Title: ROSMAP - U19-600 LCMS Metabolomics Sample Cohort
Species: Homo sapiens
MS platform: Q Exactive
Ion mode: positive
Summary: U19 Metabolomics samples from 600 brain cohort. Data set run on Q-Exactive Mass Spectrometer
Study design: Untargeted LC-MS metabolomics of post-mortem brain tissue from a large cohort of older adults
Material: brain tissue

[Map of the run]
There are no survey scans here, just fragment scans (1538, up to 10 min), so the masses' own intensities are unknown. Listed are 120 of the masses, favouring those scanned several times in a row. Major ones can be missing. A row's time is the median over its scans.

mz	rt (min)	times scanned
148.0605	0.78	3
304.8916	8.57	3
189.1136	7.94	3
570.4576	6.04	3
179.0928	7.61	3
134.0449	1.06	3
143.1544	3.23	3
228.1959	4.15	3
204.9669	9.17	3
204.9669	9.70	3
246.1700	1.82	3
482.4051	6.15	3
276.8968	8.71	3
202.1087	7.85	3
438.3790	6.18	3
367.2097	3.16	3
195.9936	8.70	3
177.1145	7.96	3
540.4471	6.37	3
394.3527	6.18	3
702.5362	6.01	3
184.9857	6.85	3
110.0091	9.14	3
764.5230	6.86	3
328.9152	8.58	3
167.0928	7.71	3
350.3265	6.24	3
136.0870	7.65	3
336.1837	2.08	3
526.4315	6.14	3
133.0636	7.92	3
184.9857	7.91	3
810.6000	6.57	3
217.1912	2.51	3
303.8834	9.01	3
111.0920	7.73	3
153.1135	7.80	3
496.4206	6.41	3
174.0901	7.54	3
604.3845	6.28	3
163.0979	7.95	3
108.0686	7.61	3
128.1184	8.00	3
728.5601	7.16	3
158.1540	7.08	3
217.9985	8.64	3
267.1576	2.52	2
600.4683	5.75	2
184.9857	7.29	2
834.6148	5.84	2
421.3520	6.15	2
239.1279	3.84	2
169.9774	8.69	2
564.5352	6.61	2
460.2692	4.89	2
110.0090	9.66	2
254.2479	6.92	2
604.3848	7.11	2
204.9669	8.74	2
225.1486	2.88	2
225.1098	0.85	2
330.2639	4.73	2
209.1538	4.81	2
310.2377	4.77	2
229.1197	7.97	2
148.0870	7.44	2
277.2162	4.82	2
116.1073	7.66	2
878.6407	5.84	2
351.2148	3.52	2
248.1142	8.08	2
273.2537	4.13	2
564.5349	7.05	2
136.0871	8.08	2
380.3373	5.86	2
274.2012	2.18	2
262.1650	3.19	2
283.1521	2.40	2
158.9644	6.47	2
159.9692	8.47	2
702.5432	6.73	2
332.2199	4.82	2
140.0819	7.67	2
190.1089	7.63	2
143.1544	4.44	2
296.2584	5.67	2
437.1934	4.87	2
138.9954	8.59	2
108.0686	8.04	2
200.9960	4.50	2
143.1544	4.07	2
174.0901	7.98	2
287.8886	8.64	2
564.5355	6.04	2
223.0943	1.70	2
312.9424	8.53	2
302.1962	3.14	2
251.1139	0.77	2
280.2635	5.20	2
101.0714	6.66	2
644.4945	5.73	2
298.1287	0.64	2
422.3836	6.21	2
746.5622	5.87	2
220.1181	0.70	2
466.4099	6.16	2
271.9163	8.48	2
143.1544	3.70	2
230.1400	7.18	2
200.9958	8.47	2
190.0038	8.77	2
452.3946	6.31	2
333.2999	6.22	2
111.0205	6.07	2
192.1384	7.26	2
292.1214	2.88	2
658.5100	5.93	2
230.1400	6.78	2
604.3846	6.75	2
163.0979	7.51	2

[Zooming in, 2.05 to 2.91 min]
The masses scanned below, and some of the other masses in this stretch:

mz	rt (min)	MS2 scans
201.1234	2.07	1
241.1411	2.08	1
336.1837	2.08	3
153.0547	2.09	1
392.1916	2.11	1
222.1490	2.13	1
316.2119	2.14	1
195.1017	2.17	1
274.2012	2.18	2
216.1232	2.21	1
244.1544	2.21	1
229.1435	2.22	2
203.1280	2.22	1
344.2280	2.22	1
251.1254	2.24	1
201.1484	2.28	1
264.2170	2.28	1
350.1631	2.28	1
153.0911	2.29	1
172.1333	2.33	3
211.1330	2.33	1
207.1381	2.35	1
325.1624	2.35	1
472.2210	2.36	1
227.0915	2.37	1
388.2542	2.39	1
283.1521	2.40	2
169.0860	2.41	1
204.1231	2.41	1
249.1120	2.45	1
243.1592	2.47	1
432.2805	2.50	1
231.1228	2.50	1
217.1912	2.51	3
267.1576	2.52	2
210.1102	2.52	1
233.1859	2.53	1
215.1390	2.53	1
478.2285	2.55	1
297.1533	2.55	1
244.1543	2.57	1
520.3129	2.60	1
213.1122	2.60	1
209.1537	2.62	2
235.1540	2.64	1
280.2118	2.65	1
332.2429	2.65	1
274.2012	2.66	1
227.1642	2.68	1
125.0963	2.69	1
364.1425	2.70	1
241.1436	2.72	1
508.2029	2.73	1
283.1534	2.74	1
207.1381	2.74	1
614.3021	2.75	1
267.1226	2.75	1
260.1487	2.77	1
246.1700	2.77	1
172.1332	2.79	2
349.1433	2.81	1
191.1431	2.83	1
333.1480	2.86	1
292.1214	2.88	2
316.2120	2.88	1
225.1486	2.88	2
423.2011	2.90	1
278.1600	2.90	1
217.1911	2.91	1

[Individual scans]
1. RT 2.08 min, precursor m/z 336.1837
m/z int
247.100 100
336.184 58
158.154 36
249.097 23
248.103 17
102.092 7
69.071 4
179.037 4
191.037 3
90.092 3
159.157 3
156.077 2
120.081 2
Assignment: Putatively Hydroxychloroquine (C18H26ClN3O, [M+H]+): CCN(CCO)CCCC(C)Nc1ccnc2cc(Cl)ccc12.
Assigned peaks: 69.071 C5H9+; 90.092 C4H12NO+; 102.092 C5H12NO+; 158.154 C9H20NO+; 179.037 C9H8ClN2+; 191.037 C10H8ClN2+; 247.100 C14H16ClN2+ loss of C4H11NO; 336.184 precursor

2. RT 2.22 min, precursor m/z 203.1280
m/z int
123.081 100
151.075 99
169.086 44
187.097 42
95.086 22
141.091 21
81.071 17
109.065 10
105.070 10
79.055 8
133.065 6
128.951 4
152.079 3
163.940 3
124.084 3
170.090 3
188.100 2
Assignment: Composition C10H19O4+; not identified further. (p = 0.98).
Assigned peaks: 79.055 C6H7+; 81.071 C6H9+; 95.086 C7H11+; 105.070 C8H9+; 109.065 C7H9O+; 123.081 C8H11O+; 133.065 C9H9O+; 141.091 C8H13O2+ loss of C2H6O2; 151.075 C9H11O2+; 169.086 C9H13O3+; 187.097 C9H15O4+ loss of CH4

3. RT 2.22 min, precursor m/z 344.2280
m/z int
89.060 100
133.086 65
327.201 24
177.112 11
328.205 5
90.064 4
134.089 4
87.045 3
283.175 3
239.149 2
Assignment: heptaethylene glycol, OCCOCCOCCOCCOCCOCCOCCO; C14H30O8, [M+NH4]+. No standard was run. (p = 0.96). Likely class: Organooxygen compounds.
Assigned peaks: 89.060 C4H9O2+; 133.086 C6H13O3+; 177.112 C8H17O4+; 327.201 C14H31O8+ loss of NH3
Chance of each structure for C14H30O8 [M+NH4]+: 96% heptaethylene glycol, OCCOCCOCCOCCOCCOCCOCCO; 4% other

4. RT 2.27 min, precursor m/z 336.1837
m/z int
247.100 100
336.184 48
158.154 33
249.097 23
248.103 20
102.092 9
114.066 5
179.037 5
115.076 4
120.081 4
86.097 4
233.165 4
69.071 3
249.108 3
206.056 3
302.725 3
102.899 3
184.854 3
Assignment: Hydroxychloroquine, CCN(CCO)CCCC(C)Nc1ccnc2cc(Cl)ccc12; C18H26ClN3O, [M+H]+. No standard was run. (p = 0.97).
Assigned peaks: 102.092 C5H12NO+; 114.066 C4H8N3O+; 120.081 C8H10N+; 158.154 C9H20NO+; 179.037 C9H8ClN2+; 247.100 C14H16ClN2+ loss of C4H11NO; 336.184 precursor
Chance of each structure for C18H26ClN3O [M+H]+: 97% Hydroxychloroquine, CCN(CCO)CCCC(C)Nc1ccnc2cc(Cl)ccc12; 3% other

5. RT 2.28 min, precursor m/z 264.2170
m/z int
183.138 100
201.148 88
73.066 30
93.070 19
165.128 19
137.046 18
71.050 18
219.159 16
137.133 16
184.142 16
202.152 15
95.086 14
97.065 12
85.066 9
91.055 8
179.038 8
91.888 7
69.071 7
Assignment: Composition C13H30NO4+; not identified further. (p = 0.91).
Assigned peaks: 69.071 C5H9+; 71.050 C4H7O+; 73.066 C4H9O+; 85.066 C5H9O+; 91.055 C7H7+; 93.070 C7H9+; 95.086 C7H11+; 97.065 C6H9O+; 137.133 C10H17+; 165.128 C11H17O+; 183.138 C11H19O2+; 201.148 C11H21O3+; 219.159 C11H23O4+ loss of C2H7N

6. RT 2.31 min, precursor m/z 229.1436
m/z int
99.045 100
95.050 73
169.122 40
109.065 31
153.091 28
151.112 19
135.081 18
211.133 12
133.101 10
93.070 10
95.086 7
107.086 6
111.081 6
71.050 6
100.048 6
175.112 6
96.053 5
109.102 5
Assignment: Likely formula C12H20O4 ([M+H]+, ion C12H21O4+). (p = 0.96).
Assigned peaks: 71.050 C4H7O+; 93.070 C7H9+; 95.050 C6H7O+; 95.086 C7H11+; 99.045 C5H7O2+; 107.086 C8H11+; 109.065 C7H9O+; 109.102 C8H13+; 111.081 C7H11O+; 133.101 C10H13+; 135.081 C9H11O+; 151.112 C10H15O+ loss of C2H6O3; 153.091 C9H13O2+ loss of C3H8O2; 169.122 C10H17O2+ loss of C2H4O2; 175.112 C12H15O+ loss of 3 H2O; 211.133 C12H19O3+ loss of H2O

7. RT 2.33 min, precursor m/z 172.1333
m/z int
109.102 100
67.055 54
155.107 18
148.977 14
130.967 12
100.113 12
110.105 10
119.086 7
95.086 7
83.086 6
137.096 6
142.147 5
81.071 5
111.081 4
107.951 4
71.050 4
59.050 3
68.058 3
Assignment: Likely formula C9H14O2 ([M+NH4]+, ion C9H18NO2+). (p = 0.95).
Assigned peaks: 67.055 C5H7+; 81.071 C6H9+ loss of C3H9NO2; 83.086 C6H11+ loss of C3H7NO2; 95.086 C7H11+ loss of C2H7NO2; 109.102 C8H13+ loss of CH5NO2; 111.081 C7H11O+ loss of C2H7NO; 119.086 C9H11+ loss of 2 H2O + NH3; 137.096 C9H13O+ loss of H2O + NH3; 155.107 C9H15O2+ loss of NH3

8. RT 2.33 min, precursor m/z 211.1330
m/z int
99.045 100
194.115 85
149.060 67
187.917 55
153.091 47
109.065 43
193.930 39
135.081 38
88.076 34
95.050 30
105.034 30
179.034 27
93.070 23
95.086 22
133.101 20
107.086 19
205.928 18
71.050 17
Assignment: Likely formula C12H18O3 ([M+H]+, ion C12H19O3+). (p = 0.95).
Assigned peaks: 71.050 C4H7O+; 93.070 C7H9+; 95.050 C6H7O+; 95.086 C7H11+; 99.045 C5H7O2+; 105.034 C7H5O+; 107.086 C8H11+; 109.065 C7H9O+; 133.101 C10H13+ loss of C2H6O3; 135.081 C9H11O+ loss of C3H8O2; 149.060 C9H9O2+; 153.091 C9H13O2+ loss of C3H6O

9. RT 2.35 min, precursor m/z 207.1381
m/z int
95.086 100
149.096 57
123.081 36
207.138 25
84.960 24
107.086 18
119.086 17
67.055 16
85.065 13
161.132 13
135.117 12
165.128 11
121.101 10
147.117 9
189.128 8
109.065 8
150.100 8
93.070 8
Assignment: Composition C13H19O2+; not identified further. (p = 1.00).
Assigned peaks: 67.055 C5H7+; 85.065 C5H9O+; 93.070 C7H9+; 95.086 C7H11+; 107.086 C8H11+; 109.065 C7H9O+ loss of C6H10O; 119.086 C9H11+ loss of C4H8O2; 121.101 C9H13+ loss of C4H6O2; 123.081 C8H11O+ loss of C5H8O; 135.117 C10H15+ loss of C3H4O2; 147.117 C11H15+ loss of C2H4O2; 149.096 C10H13O+ loss of C3H6O; 161.132 C12H17+ loss of CH2O2; 165.128 C11H17O+ loss of C2H2O; 189.128 C13H17O+ loss of H2O; 207.138 precursor

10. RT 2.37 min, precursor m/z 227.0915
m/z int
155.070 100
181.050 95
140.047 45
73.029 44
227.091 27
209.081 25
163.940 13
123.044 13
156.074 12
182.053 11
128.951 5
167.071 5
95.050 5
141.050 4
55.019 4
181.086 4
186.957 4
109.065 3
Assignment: Likely formula C11H14O5 ([M+H]+, ion C11H15O5+). (p = 0.99).
Assigned peaks: 55.019 C3H3O+; 73.029 C3H5O2+; 95.050 C6H7O+; 123.044 C7H7O2+; 140.047 C7H8O3+•; 155.070 C8H11O3+ loss of C3H4O2; 167.071 C9H11O3+ loss of C2H4O2; 181.050 C9H9O4+ loss of C2H6O; 209.081 C11H13O4+ loss of H2O; 227.091 precursor
Chance of each structure for C11H14O5 [M+H]+: 44% COc1cc(C(=O)CCO)cc(OC)c1O; 3% COc1cc(C(=O)CCO)cc(CO)c1O; 53% other

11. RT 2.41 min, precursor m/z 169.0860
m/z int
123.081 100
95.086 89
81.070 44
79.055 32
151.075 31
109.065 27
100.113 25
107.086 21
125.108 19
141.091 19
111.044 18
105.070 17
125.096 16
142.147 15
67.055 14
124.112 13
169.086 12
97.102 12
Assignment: Composition C9H13O3+; not identified further. (p = 1.00).
Assigned peaks: 67.055 C5H7+; 79.055 C6H7+ loss of C3H6O3; 81.070 C6H9+ loss of C3H4O3; 95.086 C7H11+ loss of C2H2O3; 97.102 C7H13+ loss of C2O3; 105.070 C8H9+ loss of CH2O2 + H2O; 107.086 C8H11+ loss of CH2O3; 109.065 C7H9O+ loss of C2H4O2; 111.044 C6H7O2+ loss of C3H6O; 123.081 C8H11O+ loss of CH2O2; 125.096 C8H13O+ loss of CO2; 141.091 C8H13O2+ loss of CO; 151.075 C9H11O2+ loss of H2O; 169.086 precursor

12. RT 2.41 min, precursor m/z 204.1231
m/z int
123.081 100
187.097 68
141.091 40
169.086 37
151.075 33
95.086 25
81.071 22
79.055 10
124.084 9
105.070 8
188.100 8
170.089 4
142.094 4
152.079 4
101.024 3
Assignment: Composition C9H18NO4+; not identified further. (p = 1.00).
Assigned peaks: 79.055 C6H7+; 81.071 C6H9+; 95.086 C7H11+; 105.070 C8H9+; 123.081 C8H11O+; 141.091 C8H13O2+ loss of CH5NO2; 151.075 C9H11O2+ loss of 2 H2O + NH3; 169.086 C9H13O3+ loss of H2O + NH3; 187.097 C9H15O4+ loss of NH3

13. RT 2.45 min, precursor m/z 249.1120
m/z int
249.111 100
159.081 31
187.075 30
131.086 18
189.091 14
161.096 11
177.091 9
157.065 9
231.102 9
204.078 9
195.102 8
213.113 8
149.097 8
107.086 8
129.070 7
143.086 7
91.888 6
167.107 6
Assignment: Composition C14H17O4+; not identified further. (p = 0.99).
Assigned peaks: 107.086 C8H11+; 129.070 C10H9+; 131.086 C10H11+; 143.086 C11H11+; 149.097 C10H13O+; 157.065 C11H9O+ loss of C3H8O3; 159.081 C11H11O+ loss of C3H6O3; 161.096 C11H13O+ loss of C3H4O3; 167.107 C10H15O2+ loss of C4H2O2; 177.091 C11H13O2+ loss of C3H4O2; 187.075 C12H11O2+ loss of C2H6O2; 189.091 C12H13O2+ loss of C2H4O2; 195.102 C11H15O3+ loss of C3H2O; 204.078 C12H12O3+•; 231.102 C14H15O3+ loss of H2O; 249.111 precursor

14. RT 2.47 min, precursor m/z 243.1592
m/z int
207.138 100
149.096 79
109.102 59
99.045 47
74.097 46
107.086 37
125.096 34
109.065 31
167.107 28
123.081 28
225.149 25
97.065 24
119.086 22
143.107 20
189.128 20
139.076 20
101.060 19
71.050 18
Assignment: Likely formula C13H22O4 ([M+H]+, ion C13H23O4+). (p = 0.91).
Assigned peaks: 71.050 C4H7O+; 97.065 C6H9O+; 99.045 C5H7O2+; 101.060 C5H9O2+; 107.086 C8H11+; 109.065 C7H9O+; 109.102 C8H13+; 119.086 C9H11+; 123.081 C8H11O+; 125.096 C8H13O+; 139.076 C8H11O2+; 143.107 C8H15O2+; 149.096 C10H13O+; 167.107 C10H15O2+ loss of C3H8O2; 189.128 C13H17O+ loss of 3 H2O; 207.138 C13H19O2+ loss of 2 H2O; 225.149 C13H21O3+ loss of H2O

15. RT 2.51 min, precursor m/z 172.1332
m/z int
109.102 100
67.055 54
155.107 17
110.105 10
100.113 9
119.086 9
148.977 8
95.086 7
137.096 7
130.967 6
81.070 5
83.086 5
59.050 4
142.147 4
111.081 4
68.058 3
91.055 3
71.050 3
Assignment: Likely formula C9H14O2 ([M+NH4]+, ion C9H18NO2+). (p = 0.95).
Assigned peaks: 59.050 C3H7O+; 67.055 C5H7+; 81.070 C6H9+ loss of C3H9NO2; 83.086 C6H11+ loss of C3H7NO2; 95.086 C7H11+ loss of C2H7NO2; 109.102 C8H13+ loss of CH5NO2; 119.086 C9H11+ loss of 2 H2O + NH3; 137.096 C9H13O+ loss of H2O + NH3; 155.107 C9H15O2+ loss of NH3

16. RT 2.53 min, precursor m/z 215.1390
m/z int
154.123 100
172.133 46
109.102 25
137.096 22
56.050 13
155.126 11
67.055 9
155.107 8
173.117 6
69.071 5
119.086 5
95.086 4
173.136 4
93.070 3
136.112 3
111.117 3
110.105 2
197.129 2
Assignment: Likely formula C10H18N2O3 ([M+H]+, ion C10H19N2O3+). (p = 0.95).
Assigned peaks: 56.050 C3H6N+; 67.055 C5H7+; 69.071 C5H9+; 95.086 C7H11+; 109.102 C8H13+; 119.086 C9H11+; 137.096 C9H13O+ loss of CH6N2O2; 154.123 C9H16NO+ loss of CH3NO2; 155.107 C9H15O2+ loss of CH4N2O; 172.133 C9H18NO2+ loss of HNCO; 173.117 C9H17O3+ loss of CH2N2
Chance of each structure for C10H18N2O3 [M+H]+: 34% Dethiobiotin, CC1NC(=O)NC1CCCCCC(=O)O; 4% 2-[1-[(carbamoylamino)methyl]cyclohexyl]acetic acid, NC(=O)NCC1(CC(=O)O)CCCCC1; 62% other

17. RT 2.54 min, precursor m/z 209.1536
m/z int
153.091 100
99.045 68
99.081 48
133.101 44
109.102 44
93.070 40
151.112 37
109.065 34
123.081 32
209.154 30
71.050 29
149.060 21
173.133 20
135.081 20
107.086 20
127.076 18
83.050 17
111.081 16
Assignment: Composition C13H21O2+; not identified further. (p = 1.00).
Assigned peaks: 71.050 C4H7O+; 83.050 C5H7O+; 93.070 C7H9+; 99.045 C5H7O2+; 99.081 C6H11O+; 107.086 C8H11+; 109.065 C7H9O+; 109.102 C8H13+; 111.081 C7H11O+ loss of C6H10O; 123.081 C8H11O+ loss of C5H10O; 127.076 C7H11O2+ loss of C6H10; 133.101 C10H13+ loss of C3H8O2; 135.081 C9H11O+ loss of C4H10O; 151.112 C10H15O+ loss of C3H6O; 153.091 C9H13O2+ loss of C4H8; 173.133 C13H17+ loss of 2 H2O; 209.154 precursor

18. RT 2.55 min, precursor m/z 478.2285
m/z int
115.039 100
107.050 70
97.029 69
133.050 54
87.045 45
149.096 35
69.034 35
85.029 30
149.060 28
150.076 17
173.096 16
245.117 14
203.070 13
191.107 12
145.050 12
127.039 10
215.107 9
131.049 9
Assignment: [M+NH4]+ of C21H32O11; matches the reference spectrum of CC(CCc1ccc(O)cc1)OC1OC(COC2OCC(O)(CO)C2O)C(O)C(O)C1O. No standard was run, so an isomer is possible.
Assigned peaks: 69.034 C4H5O+; 85.029 C4H5O2+; 87.045 C4H7O2+; 97.029 C5H5O2+; 107.050 C7H7O+; 115.039 C5H7O3+; 127.039 C6H7O3+; 131.049 C9H7O+; 133.050 C5H9O4+; 145.050 C6H9O4+; 149.060 C9H9O2+; 149.096 C10H13O+; 150.076 C5H12NO4+; 173.096 C12H13O+; 191.107 C12H15O2+; 203.070 C12H11O3+; 215.107 C14H15O2+; 245.117 C15H17O3+

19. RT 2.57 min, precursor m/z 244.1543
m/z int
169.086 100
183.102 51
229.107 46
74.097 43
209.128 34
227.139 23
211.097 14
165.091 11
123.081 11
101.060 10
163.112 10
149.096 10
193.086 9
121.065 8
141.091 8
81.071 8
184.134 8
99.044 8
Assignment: Composition C12H22NO4+; not identified further. (p = 0.92).
Assigned peaks: 81.071 C6H9+; 99.044 C5H7O2+; 101.060 C5H9O2+; 121.065 C8H9O+; 123.081 C8H11O+; 141.091 C8H13O2+; 149.096 C10H13O+; 163.112 C11H15O+; 165.091 C10H13O2+; 169.086 C9H13O3+ loss of C3H9NO; 183.102 C10H15O3+ loss of C2H7NO; 184.134 C10H18NO2+ loss of C2H4O2

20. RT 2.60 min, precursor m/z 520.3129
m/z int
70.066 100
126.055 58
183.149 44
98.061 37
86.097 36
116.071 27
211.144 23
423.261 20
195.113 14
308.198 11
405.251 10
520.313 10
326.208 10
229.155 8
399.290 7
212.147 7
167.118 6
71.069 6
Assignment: Likely formula C26H41N5O6 ([M+H]+, ion C26H42N5O6+). (p = 0.99).
Assigned peaks: 70.066 C4H8N+; 86.097 C5H12N+; 98.061 C5H8NO+; 116.071 C5H10NO2+; 126.055 C6H8NO2+; 167.118 C9H15N2O+; 183.149 C10H19N2O+; 195.113 C10H15N2O2+; 211.144 C11H19N2O2+; 229.155 C11H21N2O3+; 308.198 C16H26N3O3+; 326.208 C16H28N3O4+; 405.251 C21H33N4O4+; 423.261 C21H35N4O5+ loss of C5H7NO; 520.313 precursor
Chance of each structure for C26H41N5O6 [M+H]+: 11% CC(C)CC(NC(=O)C1CCCN1C(=O)C1CCCN1C(=O)C1CCCN1)C(=O)N1CCCC1C(=O)O (in silico); 89% other

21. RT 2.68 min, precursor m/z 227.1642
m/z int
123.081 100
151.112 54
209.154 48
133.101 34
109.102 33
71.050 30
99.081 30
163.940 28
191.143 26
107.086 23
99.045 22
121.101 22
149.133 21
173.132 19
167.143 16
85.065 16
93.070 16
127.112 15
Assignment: Likely formula C13H22O3 ([M+H]+, ion C13H23O3+). (p = 0.99).
Assigned peaks: 71.050 C4H7O+; 85.065 C5H9O+; 93.070 C7H9+; 99.045 C5H7O2+; 99.081 C6H11O+; 107.086 C8H11+; 109.102 C8H13+; 121.101 C9H13+; 123.081 C8H11O+; 127.112 C8H15O+; 133.101 C10H13+; 149.133 C11H17+ loss of C2H6O3; 151.112 C10H15O+ loss of C3H8O2; 167.143 C11H19O+ loss of C2H4O2; 173.132 C13H17+ loss of 3 H2O; 191.143 C13H19O+ loss of 2 H2O; 209.154 C13H21O2+ loss of H2O

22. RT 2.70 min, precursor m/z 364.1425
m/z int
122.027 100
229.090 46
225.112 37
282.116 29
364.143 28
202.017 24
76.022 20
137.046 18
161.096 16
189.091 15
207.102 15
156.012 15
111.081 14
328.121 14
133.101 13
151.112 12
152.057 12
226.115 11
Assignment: Likely formula C15H25NO7S ([M+H]+, ion C15H26NO7S+). (p = 0.94).
Assigned peaks: 76.022 C2H6NS+; 111.081 C7H11O+; 122.027 C3H8NO2S+; 133.101 C10H13+; 151.112 C10H15O+; 156.012 C6H6NO2S+; 161.096 C11H13O+; 189.091 C12H13O2+; 202.017 C7H8NO4S+; 207.102 C12H15O3+; 225.112 C12H17O4+; 229.090 C11H17O3S+; 282.116 C14H20NO3S+; 328.121 C15H22NO5S+ loss of 2 H2O; 364.143 precursor

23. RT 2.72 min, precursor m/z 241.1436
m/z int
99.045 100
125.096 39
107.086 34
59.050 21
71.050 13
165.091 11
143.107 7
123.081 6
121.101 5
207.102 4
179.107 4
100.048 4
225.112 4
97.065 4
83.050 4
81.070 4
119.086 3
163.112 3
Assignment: Likely formula C13H20O4 ([M+H]+, ion C13H21O4+). (p = 0.86).
Assigned peaks: 59.050 C3H7O+; 71.050 C4H7O+; 99.045 C5H7O2+; 107.086 C8H11+; 121.101 C9H13+; 123.081 C8H11O+; 125.096 C8H13O+; 143.107 C8H15O2+ loss of C5H6O2; 165.091 C10H13O2+ loss of C3H8O2; 179.107 C11H15O2+ loss of C2H6O2; 207.102 C12H15O3+
Chance of each structure for C13H20O4 [M+H]+: 13% 6,6-dimethylundecane-2,5,7,10-tetrone, CC(=O)CCC(=O)C(C)(C)C(=O)CCC(C)=O (in silico); 8% tridecane-2,5,9,12-tetrone, CC(=O)CCC(=O)CCCC(=O)CCC(C)=O; 3% CC12CCC3(OO1)C(C)(C)CCC(=O)C3(C)O2; 76% other

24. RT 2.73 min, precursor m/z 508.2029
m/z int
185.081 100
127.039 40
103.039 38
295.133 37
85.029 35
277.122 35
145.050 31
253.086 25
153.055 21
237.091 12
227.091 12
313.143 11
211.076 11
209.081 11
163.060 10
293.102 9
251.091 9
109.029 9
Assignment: Likely formula C21H30O13 ([M+NH4]+, ion C21H34NO13+). (p = 0.98). Likely class: Saccharolipids.
Assigned peaks: 85.029 C4H5O2+; 103.039 C4H7O3+; 109.029 C6H5O2+; 127.039 C6H7O3+; 145.050 C6H9O4+; 153.055 C8H9O3+; 163.060 C6H11O5+; 185.081 C9H13O4+; 209.081 C11H13O4+; 211.076 C14H11O2+; 227.091 C11H15O5+; 237.091 C16H13O2+; 251.091 C13H15O5+; 253.086 C16H13O3+; 277.122 C19H17O2+
Chance of each structure for C21H30O13 [M+NH4]+: 22% COc1cc(OC2OC(COC(=O)CC(C)(O)CC(=O)O)C(O)C(O)C2O)cc(OC)c1OC (in silico); 78% other

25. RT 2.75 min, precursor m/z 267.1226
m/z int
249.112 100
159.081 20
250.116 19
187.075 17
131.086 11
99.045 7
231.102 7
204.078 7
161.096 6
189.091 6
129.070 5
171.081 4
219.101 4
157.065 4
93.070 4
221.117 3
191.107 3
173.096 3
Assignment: Likely formula C14H18O5 ([M+H]+, ion C14H19O5+). (p = 0.93).
Assigned peaks: 99.045 C5H7O2+; 129.070 C10H9+; 131.086 C10H11+; 159.081 C11H11O+; 161.096 C11H13O+; 187.075 C12H11O2+; 189.091 C12H13O2+ loss of C2H6O3; 231.102 C14H15O3+ loss of 2 H2O; 249.112 C14H17O4+ loss of H2O

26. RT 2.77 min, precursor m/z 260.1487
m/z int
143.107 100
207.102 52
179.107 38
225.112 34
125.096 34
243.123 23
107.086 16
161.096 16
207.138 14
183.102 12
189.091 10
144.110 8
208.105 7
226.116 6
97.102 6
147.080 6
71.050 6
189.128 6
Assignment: Likely formula C12H18O5 ([M+NH4]+, ion C12H22NO5+). (p = 0.98).
Assigned peaks: 71.050 C4H7O+; 97.102 C7H13+; 107.086 C8H11+; 125.096 C8H13O+; 143.107 C8H15O2+; 147.080 C10H11O+; 161.096 C11H13O+; 179.107 C11H15O2+; 183.102 C10H15O3+ loss of C2H7NO2; 189.091 C12H13O2+; 207.102 C12H15O3+ loss of 2 H2O + NH3; 225.112 C12H17O4+ loss of H2O + NH3; 243.123 C12H19O5+ loss of NH3

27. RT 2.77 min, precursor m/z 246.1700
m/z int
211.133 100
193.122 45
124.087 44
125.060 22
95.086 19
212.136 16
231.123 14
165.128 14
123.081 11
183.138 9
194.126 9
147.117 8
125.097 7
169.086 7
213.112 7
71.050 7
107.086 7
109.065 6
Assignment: Likely formula C12H20O4 ([M+NH4]+, ion C12H24NO4+). (p = 0.99).
Assigned peaks: 71.050 C4H7O+; 95.086 C7H11+; 107.086 C8H11+; 109.065 C7H9O+; 123.081 C8H11O+; 125.060 C7H9O2+; 125.097 C8H13O+; 147.117 C11H15+; 165.128 C11H17O+; 169.086 C9H13O3+; 183.138 C11H19O2+ loss of CH5NO2; 193.122 C12H17O2+ loss of 2 H2O + NH3; 211.133 C12H19O3+ loss of H2O + NH3

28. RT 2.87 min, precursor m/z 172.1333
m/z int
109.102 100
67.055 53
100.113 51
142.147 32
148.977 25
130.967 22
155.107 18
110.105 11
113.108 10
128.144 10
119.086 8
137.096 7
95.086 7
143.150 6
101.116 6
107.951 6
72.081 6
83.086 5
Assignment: Composition C9H18NO2+; not identified further. (p = 1.00).
Assigned peaks: 67.055 C5H7+; 83.086 C6H11+ loss of C3H7NO2; 95.086 C7H11+ loss of C2H7NO2; 109.102 C8H13+ loss of CH5NO2; 119.086 C9H11+ loss of 2 H2O + NH3; 137.096 C9H13O+ loss of H2O + NH3; 155.107 C9H15O2+ loss of NH3

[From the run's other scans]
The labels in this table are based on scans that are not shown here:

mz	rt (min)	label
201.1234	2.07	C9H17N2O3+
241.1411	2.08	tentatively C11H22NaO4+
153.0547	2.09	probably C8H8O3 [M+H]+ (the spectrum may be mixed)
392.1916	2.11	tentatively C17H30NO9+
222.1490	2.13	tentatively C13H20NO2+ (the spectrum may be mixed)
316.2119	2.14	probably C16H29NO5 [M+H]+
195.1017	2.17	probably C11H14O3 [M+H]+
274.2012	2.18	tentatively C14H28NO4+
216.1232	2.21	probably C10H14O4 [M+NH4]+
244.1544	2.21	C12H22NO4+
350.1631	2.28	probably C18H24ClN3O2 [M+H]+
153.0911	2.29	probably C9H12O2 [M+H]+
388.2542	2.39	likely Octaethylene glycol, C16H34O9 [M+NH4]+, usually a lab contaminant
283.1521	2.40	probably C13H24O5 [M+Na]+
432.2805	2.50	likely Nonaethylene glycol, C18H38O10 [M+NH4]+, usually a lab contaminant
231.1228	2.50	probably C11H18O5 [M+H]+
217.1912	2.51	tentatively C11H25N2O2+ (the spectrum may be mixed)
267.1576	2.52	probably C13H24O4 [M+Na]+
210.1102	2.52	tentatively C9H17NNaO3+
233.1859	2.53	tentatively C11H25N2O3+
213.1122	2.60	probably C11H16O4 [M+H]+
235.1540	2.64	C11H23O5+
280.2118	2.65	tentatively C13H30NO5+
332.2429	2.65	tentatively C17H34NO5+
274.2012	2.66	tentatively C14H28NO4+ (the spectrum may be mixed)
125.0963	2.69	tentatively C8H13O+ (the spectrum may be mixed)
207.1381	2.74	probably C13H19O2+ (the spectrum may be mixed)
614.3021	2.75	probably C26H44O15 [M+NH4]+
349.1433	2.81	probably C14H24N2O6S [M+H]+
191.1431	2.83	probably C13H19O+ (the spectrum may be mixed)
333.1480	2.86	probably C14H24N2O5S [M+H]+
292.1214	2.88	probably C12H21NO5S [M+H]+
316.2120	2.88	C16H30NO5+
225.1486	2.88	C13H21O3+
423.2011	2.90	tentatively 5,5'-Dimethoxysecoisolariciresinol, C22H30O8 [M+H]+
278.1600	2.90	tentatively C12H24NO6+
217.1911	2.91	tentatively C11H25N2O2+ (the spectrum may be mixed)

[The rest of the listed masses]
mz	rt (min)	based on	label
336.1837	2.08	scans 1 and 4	putatively Hydroxychloroquine, C18H26ClN3O [M+H]+
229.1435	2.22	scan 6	probably C12H20O4 [M+H]+
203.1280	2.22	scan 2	C10H19O4+
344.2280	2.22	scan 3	heptaethylene glycol, C14H30O8 [M+NH4]+, usually a lab contaminant
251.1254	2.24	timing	probably [M+Na]+ of the molecule that gives 229.1435 (C12H20O4)
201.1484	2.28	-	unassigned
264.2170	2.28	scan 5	C13H30NO4+
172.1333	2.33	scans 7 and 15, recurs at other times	probably C9H14O2 [M+NH4]+ (perhaps background, or a peak's tail)
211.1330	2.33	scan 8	probably C12H18O3 [M+H]+
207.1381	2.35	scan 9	C13H19O2+
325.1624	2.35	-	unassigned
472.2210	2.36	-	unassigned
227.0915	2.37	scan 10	probably C11H14O5 [M+H]+
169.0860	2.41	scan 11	C9H13O3+
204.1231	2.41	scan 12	C9H18NO4+
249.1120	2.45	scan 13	C14H17O4+
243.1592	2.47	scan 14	probably C13H22O4 [M+H]+
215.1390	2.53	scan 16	probably C10H18N2O3 [M+H]+
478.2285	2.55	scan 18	putatively CC(CCc1ccc(O)cc1)OC1OC(COC2OCC(O)(CO)C2O)C(O)C(O)C1O or an isomer, C21H32O11 [M+NH4]+
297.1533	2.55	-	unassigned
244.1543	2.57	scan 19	C12H22NO4+
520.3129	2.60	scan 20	probably C26H41N5O6 [M+H]+
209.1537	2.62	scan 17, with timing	probably [M+H-H2O]+ of the molecule that gives 227.1642 (C13H22O3)
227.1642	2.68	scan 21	probably C13H22O3 [M+H]+
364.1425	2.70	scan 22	probably C15H25NO7S [M+H]+
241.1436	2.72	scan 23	probably C13H20O4 [M+H]+
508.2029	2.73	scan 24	probably C21H30O13 [M+NH4]+
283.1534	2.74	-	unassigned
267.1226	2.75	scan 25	probably C14H18O5 [M+H]+
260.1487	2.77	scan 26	probably C12H18O5 [M+NH4]+
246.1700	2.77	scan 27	probably C12H20O4 [M+NH4]+
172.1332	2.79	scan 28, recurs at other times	C9H18NO2+ (perhaps background, or a peak's tail)

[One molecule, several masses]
- At 2.22 min, 2 masses probably come from one molecule, C12H20O4: 229.1435 [M+H]+ and 251.1254 [M+Na]+.
- At 2.68 min, 2 masses probably come from one molecule, C13H22O3: 227.1642 [M+H]+ and 209.1537 [M+H-H2O]+.